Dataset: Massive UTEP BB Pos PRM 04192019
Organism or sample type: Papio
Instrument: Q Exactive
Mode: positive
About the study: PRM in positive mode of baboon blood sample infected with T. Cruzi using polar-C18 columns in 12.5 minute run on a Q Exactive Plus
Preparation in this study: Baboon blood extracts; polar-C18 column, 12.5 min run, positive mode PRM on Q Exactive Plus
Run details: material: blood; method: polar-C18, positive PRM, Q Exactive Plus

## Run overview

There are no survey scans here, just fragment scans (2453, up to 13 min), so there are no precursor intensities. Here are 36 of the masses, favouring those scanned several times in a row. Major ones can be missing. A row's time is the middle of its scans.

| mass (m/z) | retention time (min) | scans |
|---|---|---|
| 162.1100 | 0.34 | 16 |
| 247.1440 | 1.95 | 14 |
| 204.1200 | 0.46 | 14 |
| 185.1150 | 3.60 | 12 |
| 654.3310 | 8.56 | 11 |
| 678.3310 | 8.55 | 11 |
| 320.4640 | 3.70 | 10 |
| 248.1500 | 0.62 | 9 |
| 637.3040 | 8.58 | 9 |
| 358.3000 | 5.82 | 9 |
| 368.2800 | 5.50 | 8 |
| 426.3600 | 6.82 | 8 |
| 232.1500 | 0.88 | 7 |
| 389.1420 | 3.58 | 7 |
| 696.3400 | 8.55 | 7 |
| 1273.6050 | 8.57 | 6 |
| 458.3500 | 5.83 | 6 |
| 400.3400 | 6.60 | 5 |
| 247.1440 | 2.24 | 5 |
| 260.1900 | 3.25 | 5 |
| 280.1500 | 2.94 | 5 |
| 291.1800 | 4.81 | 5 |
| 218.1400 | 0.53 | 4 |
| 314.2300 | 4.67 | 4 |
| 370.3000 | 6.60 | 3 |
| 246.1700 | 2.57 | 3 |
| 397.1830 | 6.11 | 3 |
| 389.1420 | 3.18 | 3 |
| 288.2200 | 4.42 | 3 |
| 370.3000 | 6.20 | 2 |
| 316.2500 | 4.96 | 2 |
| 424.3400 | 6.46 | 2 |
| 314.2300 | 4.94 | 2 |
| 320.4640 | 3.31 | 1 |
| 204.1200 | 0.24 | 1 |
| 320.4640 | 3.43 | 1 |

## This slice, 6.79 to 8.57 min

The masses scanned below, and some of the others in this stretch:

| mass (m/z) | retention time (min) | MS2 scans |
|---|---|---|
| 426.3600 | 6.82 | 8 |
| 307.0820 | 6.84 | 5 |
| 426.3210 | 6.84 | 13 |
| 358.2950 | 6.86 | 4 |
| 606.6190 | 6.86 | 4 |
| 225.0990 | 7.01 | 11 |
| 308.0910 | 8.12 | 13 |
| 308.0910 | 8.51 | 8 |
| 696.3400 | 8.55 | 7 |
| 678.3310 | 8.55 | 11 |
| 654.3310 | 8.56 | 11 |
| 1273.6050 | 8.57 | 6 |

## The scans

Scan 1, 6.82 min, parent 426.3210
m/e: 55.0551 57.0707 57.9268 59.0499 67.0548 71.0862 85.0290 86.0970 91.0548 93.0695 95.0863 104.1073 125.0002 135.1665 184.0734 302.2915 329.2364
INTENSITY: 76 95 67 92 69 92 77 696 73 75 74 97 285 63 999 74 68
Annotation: By mass alone: 104.1073 C5H14NO+, 95.0863 C7H11+, 91.0548 C7H7+, 86.0970 C5H12N+, 85.0290 C4H5O2+, 71.0862 C5H11+, 67.0548 C5H7+, 59.0499 C3H7O+, 57.0707 C4H9+, 55.0551 C4H7+.

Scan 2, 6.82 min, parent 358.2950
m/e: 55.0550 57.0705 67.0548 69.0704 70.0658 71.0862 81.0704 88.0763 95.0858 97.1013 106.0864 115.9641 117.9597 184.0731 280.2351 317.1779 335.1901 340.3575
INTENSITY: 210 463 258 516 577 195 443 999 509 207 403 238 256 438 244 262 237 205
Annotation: Candidate ion formulas, none certain: C20H40NO4+ 0.44. By mass alone: 106.0864 C4H12NO2+, 97.1013 C7H13+, 95.0858 C7H11+, 88.0763 C4H10NO+, 81.0704 C6H9+, 71.0862 C5H11+, 70.0658 C4H8N+, 69.0704 C5H9+, 67.0548 C5H7+, 57.0705 C4H9+, 55.0550 C4H7+. Commonly read as 70.0658 (proline immonium), though other structures fit.

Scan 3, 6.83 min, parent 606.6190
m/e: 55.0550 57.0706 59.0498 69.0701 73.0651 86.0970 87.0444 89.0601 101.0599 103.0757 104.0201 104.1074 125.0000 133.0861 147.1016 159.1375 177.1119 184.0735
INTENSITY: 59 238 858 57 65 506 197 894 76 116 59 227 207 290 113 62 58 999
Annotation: By mass alone: 104.1074 C5H14NO+, 89.0601 C4H9O2+, 87.0444 C4H7O2+, 86.0970 C5H12N+, 69.0701 C5H9+, 59.0498 C3H7O+, 57.0706 C4H9+, 55.0550 C4H7+. Commonly read as 104.1074 (choline), 89.0601 (polyethylene glycol unit), though other structures fit.

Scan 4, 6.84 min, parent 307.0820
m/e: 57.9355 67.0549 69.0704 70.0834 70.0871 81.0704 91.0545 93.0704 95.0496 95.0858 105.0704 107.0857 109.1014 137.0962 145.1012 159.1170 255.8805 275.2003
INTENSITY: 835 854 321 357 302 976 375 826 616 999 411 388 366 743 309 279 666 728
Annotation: Candidate ion formulas, none certain: C15H15O7+ 0.23. By mass alone: 109.1014 C8H13+, 107.0857 C8H11+, 105.0704 C8H9+, 95.0858 C7H11+, 93.0704 C7H9+, 91.0545 C7H7+, 81.0704 C6H9+, 69.0704 C5H9+, 67.0549 C5H7+. Commonly read as 91.0545 (benzyl or tropylium), though other structures fit.

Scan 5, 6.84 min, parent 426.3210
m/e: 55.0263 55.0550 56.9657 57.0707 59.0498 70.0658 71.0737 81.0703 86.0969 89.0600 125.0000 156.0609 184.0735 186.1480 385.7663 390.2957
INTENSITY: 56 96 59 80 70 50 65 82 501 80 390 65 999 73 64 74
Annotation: By mass alone: 89.0600 C4H9O2+, 86.0969 C5H12N+, 81.0703 C6H9+, 59.0498 C3H7O+, 57.0707 C4H9+, 55.0550 C4H7+.

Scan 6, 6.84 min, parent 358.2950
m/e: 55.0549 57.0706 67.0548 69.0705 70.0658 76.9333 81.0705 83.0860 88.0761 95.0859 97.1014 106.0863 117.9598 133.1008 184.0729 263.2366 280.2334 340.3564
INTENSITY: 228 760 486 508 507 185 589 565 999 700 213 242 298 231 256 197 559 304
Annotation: Best ion formula, uncertain: C20H40NO4+.
Peak assignments:
  55.0549: C4H7+
  57.0706: C4H9+
  67.0548: C5H7+
  69.0705: C5H9+
  81.0705: C6H9+
  83.0860: C6H11+
  95.0859: C7H11+
  97.1014: C7H13+
  133.1008: C10H13+
  263.2366: C18H31O+

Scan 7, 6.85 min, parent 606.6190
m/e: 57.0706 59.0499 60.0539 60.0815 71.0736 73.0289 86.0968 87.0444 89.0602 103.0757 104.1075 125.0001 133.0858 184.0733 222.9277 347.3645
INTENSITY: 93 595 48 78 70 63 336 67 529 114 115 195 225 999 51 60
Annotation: By mass alone: 104.1075 C5H14NO+, 89.0602 C4H9O2+, 87.0444 C4H7O2+, 86.0968 C5H12N+, 73.0289 C3H5O2+, 60.0815 C3H10N+, 59.0499 C3H7O+, 57.0706 C4H9+. Commonly read as 89.0602 (polyethylene glycol unit), though other structures fit.

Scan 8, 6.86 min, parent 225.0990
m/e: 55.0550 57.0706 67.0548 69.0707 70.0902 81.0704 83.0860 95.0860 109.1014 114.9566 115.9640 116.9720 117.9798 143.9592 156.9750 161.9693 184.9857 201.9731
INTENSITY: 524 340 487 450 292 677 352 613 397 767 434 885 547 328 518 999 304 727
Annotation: Reads as inorganic or metal-containing ion. A better scan would help confirm this.

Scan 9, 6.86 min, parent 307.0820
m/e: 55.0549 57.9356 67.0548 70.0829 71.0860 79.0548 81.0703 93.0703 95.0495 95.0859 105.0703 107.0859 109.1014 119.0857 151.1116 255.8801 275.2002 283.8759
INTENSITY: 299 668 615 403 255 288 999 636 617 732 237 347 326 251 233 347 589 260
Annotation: By mass alone: 119.0857 C9H11+, 109.1014 C8H13+, 107.0859 C8H11+, 105.0703 C8H9+, 95.0859 C7H11+, 93.0703 C7H9+, 81.0703 C6H9+, 79.0548 C6H7+, 71.0860 C5H11+, 67.0548 C5H7+, 55.0549 C4H7+.

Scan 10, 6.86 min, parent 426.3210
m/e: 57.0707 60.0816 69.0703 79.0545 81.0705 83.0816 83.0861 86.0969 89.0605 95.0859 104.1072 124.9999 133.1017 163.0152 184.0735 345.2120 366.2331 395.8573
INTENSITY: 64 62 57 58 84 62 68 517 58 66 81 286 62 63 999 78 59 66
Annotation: By mass alone: 133.1017 C10H13+, 104.1072 C5H14NO+, 95.0859 C7H11+, 89.0605 C4H9O2+, 86.0969 C5H12N+, 83.0861 C6H11+, 81.0705 C6H9+, 79.0545 C6H7+, 69.0703 C5H9+, 60.0816 C3H10N+, 57.0707 C4H9+.

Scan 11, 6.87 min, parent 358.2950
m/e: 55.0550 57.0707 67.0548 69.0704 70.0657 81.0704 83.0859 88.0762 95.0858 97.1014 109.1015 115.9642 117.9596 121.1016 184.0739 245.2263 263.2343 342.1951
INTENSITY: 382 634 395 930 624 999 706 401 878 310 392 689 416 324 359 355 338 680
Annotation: Candidate ion formulas, none certain: C20H40NO4+ 0.49. By mass alone: 121.1016 C9H13+, 109.1015 C8H13+, 97.1014 C7H13+, 95.0858 C7H11+, 88.0762 C4H10NO+, 83.0859 C6H11+, 81.0704 C6H9+, 70.0657 C4H8N+, 69.0704 C5H9+, 67.0548 C5H7+, 57.0707 C4H9+, 55.0550 C4H7+. Commonly read as 70.0657 (proline immonium), though other structures fit.

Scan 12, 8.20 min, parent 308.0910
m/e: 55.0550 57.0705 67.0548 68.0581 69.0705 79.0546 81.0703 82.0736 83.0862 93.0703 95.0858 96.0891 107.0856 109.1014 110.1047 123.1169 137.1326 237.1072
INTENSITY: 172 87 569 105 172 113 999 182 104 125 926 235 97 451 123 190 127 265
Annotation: Level 4: C18H14NO4+.
Peak assignments:
  55.0550: C4H7+
  67.0548: C5H7+
  79.0546: C6H7+

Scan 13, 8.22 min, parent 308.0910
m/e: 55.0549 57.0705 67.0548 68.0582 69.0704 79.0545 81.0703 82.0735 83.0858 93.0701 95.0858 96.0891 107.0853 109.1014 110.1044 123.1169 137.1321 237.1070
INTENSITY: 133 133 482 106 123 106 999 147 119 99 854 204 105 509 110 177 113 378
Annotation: Precursor ion composition C18H14NO4+; no structure assigned.
Peak assignments:
  55.0549: C4H7+
  67.0548: C5H7+
  79.0545: C6H7+

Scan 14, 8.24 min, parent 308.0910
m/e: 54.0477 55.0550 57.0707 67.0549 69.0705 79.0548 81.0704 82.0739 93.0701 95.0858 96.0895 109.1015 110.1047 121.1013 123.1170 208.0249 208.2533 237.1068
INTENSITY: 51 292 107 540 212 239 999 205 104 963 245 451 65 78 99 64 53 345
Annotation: The ion is best explained as C18H14NO4+.
Peak assignments:
  55.0550: C4H7+
  67.0549: C5H7+
  79.0548: C6H7+

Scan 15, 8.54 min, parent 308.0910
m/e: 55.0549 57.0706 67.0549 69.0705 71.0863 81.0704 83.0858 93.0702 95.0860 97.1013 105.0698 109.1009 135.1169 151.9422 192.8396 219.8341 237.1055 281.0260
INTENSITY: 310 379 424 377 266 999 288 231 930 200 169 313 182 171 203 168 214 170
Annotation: Precursor ion composition C18H14NO4+; no structure assigned.
Peak assignments:
  55.0549: C4H7+
  67.0549: C5H7+
  105.0698: C8H9+

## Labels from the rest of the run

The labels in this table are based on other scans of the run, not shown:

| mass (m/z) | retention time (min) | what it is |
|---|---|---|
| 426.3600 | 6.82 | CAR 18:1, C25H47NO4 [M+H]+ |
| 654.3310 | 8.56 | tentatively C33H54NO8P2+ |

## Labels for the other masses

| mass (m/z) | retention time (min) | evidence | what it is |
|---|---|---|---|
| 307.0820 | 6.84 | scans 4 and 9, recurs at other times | no label (perhaps background, or a peak's tail) |
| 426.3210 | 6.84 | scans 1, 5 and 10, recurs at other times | no label (perhaps background, or a peak's tail) |
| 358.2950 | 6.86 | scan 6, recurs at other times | tentatively C20H40NO4+ (perhaps background, or a peak's tail) |
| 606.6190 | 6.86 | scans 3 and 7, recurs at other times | no label (perhaps background, or a peak's tail) |
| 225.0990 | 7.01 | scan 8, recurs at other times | probably an inorganic or metal-containing ion (perhaps background, or a peak's tail) |
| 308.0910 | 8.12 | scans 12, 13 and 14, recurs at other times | C18H14NO4+ (perhaps background, or a peak's tail) |
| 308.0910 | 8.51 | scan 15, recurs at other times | C18H14NO4+ (perhaps background, or a peak's tail) |
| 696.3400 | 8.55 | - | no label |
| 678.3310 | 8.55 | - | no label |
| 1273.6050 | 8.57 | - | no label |